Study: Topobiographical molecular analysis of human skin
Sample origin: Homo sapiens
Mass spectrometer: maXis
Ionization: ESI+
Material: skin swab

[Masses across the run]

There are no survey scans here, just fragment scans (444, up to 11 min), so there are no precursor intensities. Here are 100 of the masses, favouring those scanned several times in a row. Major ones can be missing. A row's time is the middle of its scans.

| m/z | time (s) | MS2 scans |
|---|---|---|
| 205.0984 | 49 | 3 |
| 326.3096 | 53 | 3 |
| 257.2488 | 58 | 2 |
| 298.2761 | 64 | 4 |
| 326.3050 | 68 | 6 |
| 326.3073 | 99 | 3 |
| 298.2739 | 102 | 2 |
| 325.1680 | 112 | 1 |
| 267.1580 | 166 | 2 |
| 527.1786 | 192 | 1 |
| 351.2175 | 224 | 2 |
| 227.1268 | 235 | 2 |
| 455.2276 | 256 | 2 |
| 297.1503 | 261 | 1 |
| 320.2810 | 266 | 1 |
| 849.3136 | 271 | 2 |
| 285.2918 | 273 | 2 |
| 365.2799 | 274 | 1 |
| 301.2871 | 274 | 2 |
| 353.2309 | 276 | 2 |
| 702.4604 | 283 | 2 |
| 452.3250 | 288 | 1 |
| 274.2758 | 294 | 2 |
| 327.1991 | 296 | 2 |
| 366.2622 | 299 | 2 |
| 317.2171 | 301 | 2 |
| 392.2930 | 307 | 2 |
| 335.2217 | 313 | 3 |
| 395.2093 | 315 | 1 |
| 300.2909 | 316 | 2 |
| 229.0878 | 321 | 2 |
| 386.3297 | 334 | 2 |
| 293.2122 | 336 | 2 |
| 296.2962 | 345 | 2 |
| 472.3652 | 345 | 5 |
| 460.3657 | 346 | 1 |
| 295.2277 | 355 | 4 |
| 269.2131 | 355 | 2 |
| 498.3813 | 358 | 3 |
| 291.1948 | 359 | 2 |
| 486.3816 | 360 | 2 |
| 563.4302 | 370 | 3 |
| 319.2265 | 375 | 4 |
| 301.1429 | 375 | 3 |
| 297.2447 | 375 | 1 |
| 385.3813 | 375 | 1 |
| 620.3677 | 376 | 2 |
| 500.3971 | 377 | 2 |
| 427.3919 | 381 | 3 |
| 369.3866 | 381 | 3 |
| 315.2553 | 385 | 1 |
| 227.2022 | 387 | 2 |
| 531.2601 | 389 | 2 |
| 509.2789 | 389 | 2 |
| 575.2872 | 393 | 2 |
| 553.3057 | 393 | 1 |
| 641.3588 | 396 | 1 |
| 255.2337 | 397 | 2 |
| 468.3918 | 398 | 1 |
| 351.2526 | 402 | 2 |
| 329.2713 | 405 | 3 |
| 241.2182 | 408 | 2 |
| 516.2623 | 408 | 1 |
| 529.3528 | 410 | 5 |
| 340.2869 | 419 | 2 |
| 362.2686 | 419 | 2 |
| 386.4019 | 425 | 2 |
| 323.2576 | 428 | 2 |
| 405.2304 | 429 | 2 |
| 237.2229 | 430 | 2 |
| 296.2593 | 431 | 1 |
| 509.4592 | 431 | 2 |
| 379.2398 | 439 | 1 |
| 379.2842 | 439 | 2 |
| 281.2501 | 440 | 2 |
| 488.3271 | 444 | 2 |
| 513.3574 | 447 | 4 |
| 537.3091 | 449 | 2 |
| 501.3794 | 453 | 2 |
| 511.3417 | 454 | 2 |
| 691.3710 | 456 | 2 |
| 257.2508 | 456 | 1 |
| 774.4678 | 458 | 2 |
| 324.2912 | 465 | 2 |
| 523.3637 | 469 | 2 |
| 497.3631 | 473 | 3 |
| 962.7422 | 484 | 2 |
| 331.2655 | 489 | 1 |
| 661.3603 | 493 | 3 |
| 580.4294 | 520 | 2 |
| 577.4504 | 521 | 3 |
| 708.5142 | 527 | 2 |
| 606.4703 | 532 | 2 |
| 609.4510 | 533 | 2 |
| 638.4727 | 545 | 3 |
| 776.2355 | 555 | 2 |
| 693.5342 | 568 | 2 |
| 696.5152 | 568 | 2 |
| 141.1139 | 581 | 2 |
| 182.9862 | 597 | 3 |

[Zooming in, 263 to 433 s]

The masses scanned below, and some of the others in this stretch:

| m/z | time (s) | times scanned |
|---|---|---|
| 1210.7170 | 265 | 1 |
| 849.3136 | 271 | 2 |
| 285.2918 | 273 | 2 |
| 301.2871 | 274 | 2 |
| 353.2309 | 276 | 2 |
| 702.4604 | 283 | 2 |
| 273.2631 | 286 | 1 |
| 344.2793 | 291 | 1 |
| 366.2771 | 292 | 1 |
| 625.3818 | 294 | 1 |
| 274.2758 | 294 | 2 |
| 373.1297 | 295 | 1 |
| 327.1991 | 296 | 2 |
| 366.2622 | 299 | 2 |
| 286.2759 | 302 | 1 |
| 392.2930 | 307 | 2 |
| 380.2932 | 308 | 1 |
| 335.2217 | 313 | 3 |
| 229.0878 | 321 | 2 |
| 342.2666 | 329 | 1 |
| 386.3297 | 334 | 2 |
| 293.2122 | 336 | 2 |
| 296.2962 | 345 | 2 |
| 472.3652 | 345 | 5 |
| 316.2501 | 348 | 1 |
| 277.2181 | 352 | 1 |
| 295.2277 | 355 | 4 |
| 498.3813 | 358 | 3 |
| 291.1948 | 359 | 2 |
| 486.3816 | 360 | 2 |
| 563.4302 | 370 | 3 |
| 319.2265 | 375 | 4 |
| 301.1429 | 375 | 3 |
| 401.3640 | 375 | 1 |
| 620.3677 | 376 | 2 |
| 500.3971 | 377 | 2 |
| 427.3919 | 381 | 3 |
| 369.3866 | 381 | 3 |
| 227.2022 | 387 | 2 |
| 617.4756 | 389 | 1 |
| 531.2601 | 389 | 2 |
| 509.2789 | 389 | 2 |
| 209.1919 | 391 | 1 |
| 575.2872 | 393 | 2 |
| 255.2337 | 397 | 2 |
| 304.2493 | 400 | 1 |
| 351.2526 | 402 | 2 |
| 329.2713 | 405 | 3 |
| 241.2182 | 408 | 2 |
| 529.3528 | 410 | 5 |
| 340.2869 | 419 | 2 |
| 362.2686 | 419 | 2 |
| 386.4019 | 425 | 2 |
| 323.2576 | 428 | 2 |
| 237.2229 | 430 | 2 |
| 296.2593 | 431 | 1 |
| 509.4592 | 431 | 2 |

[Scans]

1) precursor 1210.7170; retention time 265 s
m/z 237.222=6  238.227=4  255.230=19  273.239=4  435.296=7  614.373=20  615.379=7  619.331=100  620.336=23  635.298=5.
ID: Tentative composition C56H108NO26+. Another ion of the same compound would help confirm this. Some main peaks are unassigned, so the spectrum may be mixed.

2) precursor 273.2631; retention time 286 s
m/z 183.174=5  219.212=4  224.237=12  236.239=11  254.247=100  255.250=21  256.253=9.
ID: Tentative composition C16H34NO2+. The selected precursor is its M+1 isotope peak.

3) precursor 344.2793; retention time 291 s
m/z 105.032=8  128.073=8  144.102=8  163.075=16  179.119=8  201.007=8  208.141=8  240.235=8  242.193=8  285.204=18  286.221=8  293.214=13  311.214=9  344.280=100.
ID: Tentative composition C19H38NO4+.

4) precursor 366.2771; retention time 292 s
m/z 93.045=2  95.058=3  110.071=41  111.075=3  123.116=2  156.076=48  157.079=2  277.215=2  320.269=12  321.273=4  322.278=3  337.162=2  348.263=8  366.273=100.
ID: Tentatively C14:0 N-Acyl Histidine, CCCCCCCCCCCCCC(=O)NC(Cc1cnc[nH]1)C(=O)O or a related isomer (C20H35N3O3, [M+H]+).
Possible structures for C20H35N3O3 [M+H]+ (probability): C14:0 N-Acyl Histidine, CCCCCCCCCCCCCC(=O)NC(Cc1cnc[nH]1)C(=O)O, p=26%; CCC(C)CC(C)CC(C)CC(C)C(=O)NC(Cc1cnc[nH]1)C(=O)O (in silico), p=3%; other, p=71%
Peak formulas, by exact mass: 366.273 = precursor; 348.263 = C20H34N3O2+ (loss of H2O); 320.269 = C19H34N3O+ (loss of CH2O2); 277.215 = C18H29O2+ (loss of C2H7N3O); 156.076 = C6H10N3O2+; 123.116 = C9H15+; 110.071 = C5H8N3+; 95.058 = C5H7N2+; 93.045 = C5H5N2+

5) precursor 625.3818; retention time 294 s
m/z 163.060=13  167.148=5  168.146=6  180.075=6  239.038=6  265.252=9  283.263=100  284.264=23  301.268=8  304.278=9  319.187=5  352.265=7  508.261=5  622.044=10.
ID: Tentative composition C30H57O13+.
Possible structures for C30H56O13 [M+H]+ (probability): CC(CCCCCCCCCCCCCCCC(=O)O)OC1OC(CO)C(O)C(O)C1OC1OC(CO)C(O)C(O)C1O, p=31%; O=C(O)CCCCCCCCCCCCCCCCCOC1OC(CO)C(O)C(O)C1OC1OC(CO)C(O)C(O)C1O, p=14%; CCC(CCCCCCCCCCCCCCC(=O)O)OC1OC(CO)C(O)C(O)C1OC1OC(CO)C(O)C(O)C1O, p=14%; other, p=41%
Peak formulas, by exact mass: 319.187 = C19H27O4+; 283.263 = C18H35O2+; 265.252 = C18H33O+; 239.038 = C7H11O9+; 163.060 = C6H11O5+

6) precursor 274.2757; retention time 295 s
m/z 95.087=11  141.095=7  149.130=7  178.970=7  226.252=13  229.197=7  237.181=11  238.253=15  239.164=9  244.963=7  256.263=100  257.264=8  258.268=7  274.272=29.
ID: Tentative composition C16H36NO2+.
Peak formulas, by exact mass: 274.272 = precursor; 256.263 = C16H34NO+ (loss of H2O); 238.253 = C16H32N+ (loss of 2 H2O); 226.252 = C15H32N+ (loss of CH4O2); 149.130 = C11H17+

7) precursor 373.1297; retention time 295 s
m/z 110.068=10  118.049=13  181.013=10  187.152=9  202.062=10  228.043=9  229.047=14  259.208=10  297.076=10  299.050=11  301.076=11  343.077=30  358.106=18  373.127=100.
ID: Tentatively Tangeritin, COc1ccc(-c2cc(=O)c3c(OC)c(OC)c(OC)c(OC)c3o2)cc1 or a related isomer (C20H20O7, [M+H]+).

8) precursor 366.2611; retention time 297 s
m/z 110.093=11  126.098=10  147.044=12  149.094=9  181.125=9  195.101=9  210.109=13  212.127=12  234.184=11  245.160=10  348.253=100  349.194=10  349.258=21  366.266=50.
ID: Tentative composition C21H36NO4+. This scan alone may not settle the call.
Peak formulas, by exact mass: 366.266 = precursor; 348.253 = C21H34NO3+ (loss of H2O); 234.184 = C15H24NO+ (loss of C6H12O3); 212.127 = C11H18NO3+ (loss of C10H18O); 210.109 = C11H16NO3+ (loss of C10H20O); 195.101 = C11H15O3+ (loss of C10H21NO); 149.094 = C10H13O+; 147.044 = C9H7O2+

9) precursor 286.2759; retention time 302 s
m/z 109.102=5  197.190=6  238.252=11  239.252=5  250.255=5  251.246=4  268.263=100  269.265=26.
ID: Tentatively 1-aminoheptadec-3-ene-1,2-diol, CCCCCCCCCCCCCC=CC(O)C(N)O or a related isomer (C17H35NO2, [M+H]+).
Peak formulas, by exact mass: 268.263 = C17H34NO+ (loss of H2O); 238.252 = C16H32N+ (loss of CH4O2); 197.190 = C13H25O+ (loss of C4H11NO); 109.102 = C8H13+

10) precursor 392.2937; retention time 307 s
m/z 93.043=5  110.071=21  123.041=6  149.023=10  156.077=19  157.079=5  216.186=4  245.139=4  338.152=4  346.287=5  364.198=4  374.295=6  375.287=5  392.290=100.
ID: Tentatively His-C16:1, CCCCCCC=CCCCCCCCC(=O)NC(Cc1ncc[nH]1)C(=O)O or a related isomer (C22H37N3O3, [M+H]+).
Possible structures for C22H37N3O3 [M+H]+ (probability): His-C16:1, CCCCCCC=CCCCCCCCC(=O)NC(Cc1ncc[nH]1)C(=O)O, p=32%; other, p=68%
Peak formulas, by exact mass: 392.290 = precursor; 346.287 = C21H36N3O+ (loss of CH2O2); 156.077 = C6H10N3O2+; 149.023 = C8H5O3+; 110.071 = C5H8N3+; 93.043 = C5H5N2+

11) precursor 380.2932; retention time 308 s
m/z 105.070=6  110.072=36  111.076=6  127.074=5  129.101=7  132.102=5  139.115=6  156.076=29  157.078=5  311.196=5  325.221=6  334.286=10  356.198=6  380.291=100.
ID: Tentatively His-C15:0, CCCCCCCCCCCCCCC(=O)NC(Cc1ncc[nH]1)C(=O)O or a related isomer (C21H37N3O3, [M+H]+).
Peak formulas, by exact mass: 380.291 = precursor; 334.286 = C20H36N3O+ (loss of CH2O2); 156.076 = C6H10N3O2+; 132.102 = C6H14NO2+; 129.101 = C6H13N2O+; 127.074 = C7H11O2+; 105.070 = C8H9+

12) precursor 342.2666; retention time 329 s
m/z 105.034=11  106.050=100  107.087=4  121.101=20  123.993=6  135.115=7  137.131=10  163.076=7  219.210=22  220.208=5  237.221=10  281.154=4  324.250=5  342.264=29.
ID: The ion is C19H36NO4+.
Peak formulas, by exact mass: 342.264 = precursor; 324.250 = C19H34NO3+ (loss of H2O); 237.221 = C16H29O+ (loss of C3H7NO3); 219.210 = C16H27+ (loss of C3H9NO4); 163.076 = C10H11O2+; 137.131 = C10H17+; 135.115 = C10H15+; 121.101 = C9H13+; 106.050 = C3H8NO3+; 105.034 = C7H5O+

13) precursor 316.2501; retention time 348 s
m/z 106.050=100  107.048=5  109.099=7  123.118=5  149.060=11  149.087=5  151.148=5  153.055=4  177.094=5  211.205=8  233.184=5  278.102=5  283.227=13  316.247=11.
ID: The ion is C17H34NO4+.
Peak formulas, by exact mass: 316.247 = precursor; 211.205 = C14H27O+ (loss of C3H7NO3); 153.055 = C8H9O3+; 151.148 = C11H19+ (loss of C6H15NO4); 149.060 = C9H9O2+; 123.118 = C9H15+ (loss of C8H19NO4); 107.048 = C7H7O+; 106.050 = C3H8NO3+

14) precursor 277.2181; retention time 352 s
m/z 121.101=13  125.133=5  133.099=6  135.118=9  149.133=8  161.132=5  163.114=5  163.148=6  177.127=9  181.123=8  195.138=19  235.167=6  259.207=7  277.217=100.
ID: The ion is C18H29O2+.
Peak formulas, by exact mass: 277.217 = precursor; 259.207 = C18H27O+ (loss of H2O); 235.167 = C15H23O2+ (loss of C3H6); 195.138 = C12H19O2+ (loss of C6H10); 181.123 = C11H17O2+ (loss of C7H12); 177.127 = C12H17O+ (loss of C6H12O); 163.148 = C12H19+ (loss of C6H10O2); 161.132 = C12H17+ (loss of C6H12O2); 149.133 = C11H17+ (loss of C7H12O2); 135.118 = C10H15+ (loss of C8H14O2); 133.099 = C10H13+ (loss of C8H16O2); 125.133 = C9H17+ (loss of C9H12O2); 121.101 = C9H13+ (loss of C9H16O2)

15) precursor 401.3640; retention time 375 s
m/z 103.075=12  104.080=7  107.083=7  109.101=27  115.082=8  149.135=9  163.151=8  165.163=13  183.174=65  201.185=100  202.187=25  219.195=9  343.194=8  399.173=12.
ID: Tentative composition C24H49O4+.
Peak formulas, by exact mass: 219.195 = C12H27O3+ (loss of C12H22O); 201.185 = C12H25O2+; 183.174 = C12H23O+; 165.163 = C12H21+; 109.101 = C8H13+; 107.083 = C8H11+; 103.075 = C5H11O2+

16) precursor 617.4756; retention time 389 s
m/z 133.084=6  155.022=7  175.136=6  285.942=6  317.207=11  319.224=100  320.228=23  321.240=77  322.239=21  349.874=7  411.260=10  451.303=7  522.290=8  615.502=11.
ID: Tentative composition C36H66NaO6+.

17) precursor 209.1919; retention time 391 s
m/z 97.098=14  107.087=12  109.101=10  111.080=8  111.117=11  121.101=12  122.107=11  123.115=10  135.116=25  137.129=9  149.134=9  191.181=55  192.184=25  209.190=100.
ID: The ion is C14H25O+.
Peak formulas, by exact mass: 209.190 = precursor; 191.181 = C14H23+ (loss of H2O); 135.116 = C10H15+ (loss of C4H10O); 123.115 = C9H15+ (loss of C5H10O); 121.101 = C9H13+ (loss of C5H12O); 111.117 = C8H15+ (loss of C6H10O); 111.080 = C7H11O+ (loss of C7H14); 109.101 = C8H13+ (loss of C6H12O); 107.087 = C8H11+ (loss of C6H14O)

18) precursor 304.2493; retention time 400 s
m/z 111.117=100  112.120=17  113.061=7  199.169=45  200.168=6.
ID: Tentative composition C16H34NO4+.
Peak formulas, by exact mass: 199.169 = C12H23O2+ (loss of C4H11NO2); 113.061 = C6H9O2+; 111.117 = C8H15+ (loss of C8H19NO4)

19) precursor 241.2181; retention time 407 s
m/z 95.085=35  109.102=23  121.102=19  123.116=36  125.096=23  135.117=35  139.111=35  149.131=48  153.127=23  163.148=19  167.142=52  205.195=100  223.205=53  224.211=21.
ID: Likely formula C15H28O2 ([M+H]+, ion C15H29O2+).
Peak formulas, by exact mass: 223.205 = C15H27O+ (loss of H2O); 205.195 = C15H25+ (loss of 2 H2O); 167.142 = C11H19O+ (loss of C4H10O); 163.148 = C12H19+; 153.127 = C10H17O+ (loss of C5H12O); 139.111 = C9H15O+ (loss of C6H14O); 125.096 = C8H13O+ (loss of C7H16O); 123.116 = C9H15+ (loss of C6H14O2); 121.102 = C9H13+; 109.102 = C8H13+ (loss of C7H16O2); 95.085 = C7H11+ (loss of C8H18O2)

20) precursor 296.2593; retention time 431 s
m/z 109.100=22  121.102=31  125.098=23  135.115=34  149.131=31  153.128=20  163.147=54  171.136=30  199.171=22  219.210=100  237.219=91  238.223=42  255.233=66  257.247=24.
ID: Tentative composition C18H34NO2+. Another ion of the same compound would help confirm this.
Peak formulas, by exact mass: 257.247 = C16H33O2+ (loss of C2HN); 255.233 = C16H31O2+ (loss of C2H3N); 237.219 = C16H29O+ (loss of C2H5NO); 219.210 = C16H27+ (loss of C2H7NO2); 171.136 = C10H19O2+ (loss of C8H15N); 163.147 = C12H19+ (loss of C6H15NO2); 153.128 = C10H17O+ (loss of C8H17NO); 149.131 = C11H17+ (loss of C7H17NO2); 135.115 = C10H15+ (loss of C8H19NO2); 121.102 = C9H13+ (loss of C9H21NO2); 109.100 = C8H13+ (loss of C10H21NO2)

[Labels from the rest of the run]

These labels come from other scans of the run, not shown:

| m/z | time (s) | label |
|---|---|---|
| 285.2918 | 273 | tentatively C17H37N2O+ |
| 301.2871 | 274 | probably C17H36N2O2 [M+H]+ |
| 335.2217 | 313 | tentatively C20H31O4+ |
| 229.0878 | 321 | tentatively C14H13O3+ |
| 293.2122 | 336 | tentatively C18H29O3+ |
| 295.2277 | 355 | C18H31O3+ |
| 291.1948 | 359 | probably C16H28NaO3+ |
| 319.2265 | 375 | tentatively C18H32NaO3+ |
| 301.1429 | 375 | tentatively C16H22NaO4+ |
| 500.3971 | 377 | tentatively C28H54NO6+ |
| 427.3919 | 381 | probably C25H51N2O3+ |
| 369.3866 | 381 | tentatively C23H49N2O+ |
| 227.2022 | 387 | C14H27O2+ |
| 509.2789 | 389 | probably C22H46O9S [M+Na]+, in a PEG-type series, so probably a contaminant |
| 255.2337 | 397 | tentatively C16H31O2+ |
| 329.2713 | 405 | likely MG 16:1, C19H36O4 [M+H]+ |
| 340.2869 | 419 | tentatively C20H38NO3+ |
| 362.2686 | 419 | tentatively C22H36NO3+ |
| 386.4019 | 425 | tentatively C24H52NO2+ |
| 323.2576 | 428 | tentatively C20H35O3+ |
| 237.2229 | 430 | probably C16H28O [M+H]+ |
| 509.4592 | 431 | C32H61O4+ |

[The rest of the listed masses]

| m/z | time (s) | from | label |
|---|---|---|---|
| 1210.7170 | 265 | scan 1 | tentatively C56H108NO26+ (the spectrum may be mixed) |
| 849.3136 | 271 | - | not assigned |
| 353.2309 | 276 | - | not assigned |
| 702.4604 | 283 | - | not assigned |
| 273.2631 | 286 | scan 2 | perhaps an isotope peak of C16H34NO2+ |
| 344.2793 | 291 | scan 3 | tentatively C19H38NO4+ |
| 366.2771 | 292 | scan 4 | tentatively C14:0 N-Acyl Histidine or an isomer, C20H35N3O3 [M+H]+ |
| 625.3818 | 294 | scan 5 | tentatively C30H57O13+ |
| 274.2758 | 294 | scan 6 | tentatively C16H36NO2+ |
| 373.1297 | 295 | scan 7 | tentatively Tangeritin or an isomer, C20H20O7 [M+H]+ |
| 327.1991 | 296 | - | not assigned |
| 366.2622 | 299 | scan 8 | tentatively C21H36NO4+ |
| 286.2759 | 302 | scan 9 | tentatively 1-aminoheptadec-3-ene-1,2-diol or an isomer, C17H35NO2 [M+H]+ |
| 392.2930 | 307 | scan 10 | tentatively His-C16:1 or an isomer, C22H37N3O3 [M+H]+ |
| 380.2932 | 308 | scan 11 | tentatively His-C15:0 or an isomer, C21H37N3O3 [M+H]+ |
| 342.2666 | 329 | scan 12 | C19H36NO4+ |
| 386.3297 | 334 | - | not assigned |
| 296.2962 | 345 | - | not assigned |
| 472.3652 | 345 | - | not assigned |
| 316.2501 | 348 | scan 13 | C17H34NO4+ |
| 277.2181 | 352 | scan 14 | C18H29O2+ |
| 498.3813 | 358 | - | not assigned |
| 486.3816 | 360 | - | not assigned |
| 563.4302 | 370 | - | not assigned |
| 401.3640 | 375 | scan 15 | tentatively C24H49O4+ |
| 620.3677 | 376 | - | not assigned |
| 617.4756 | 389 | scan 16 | tentatively C36H66NaO6+ |
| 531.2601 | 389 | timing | probably [M+2Na-H]+ of the molecule that gives 509.2789 (C22H46O9S), in a PEG-type series, so probably a contaminant |
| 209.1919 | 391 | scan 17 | C14H25O+ |
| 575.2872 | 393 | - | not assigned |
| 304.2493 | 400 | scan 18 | tentatively C16H34NO4+ |
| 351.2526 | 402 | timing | probably [M+Na]+ of the molecule that gives 329.2713 (likely MG 16:1) |
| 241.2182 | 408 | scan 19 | probably C15H28O2 [M+H]+ |
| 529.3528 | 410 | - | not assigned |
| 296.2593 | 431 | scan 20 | tentatively C18H34NO2+ |

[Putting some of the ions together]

- At 389 s, 2 masses probably come from one molecule, C22H46O9S, in a PEG-type series, so probably a contaminant: 509.2789 [M+Na]+ and 531.2601 [M+2Na-H]+.
- At 405 s, 2 masses probably come from one molecule, likely MG 16:1 (C19H36O4): 329.2713 [M+H]+ and 351.2526 [M+Na]+.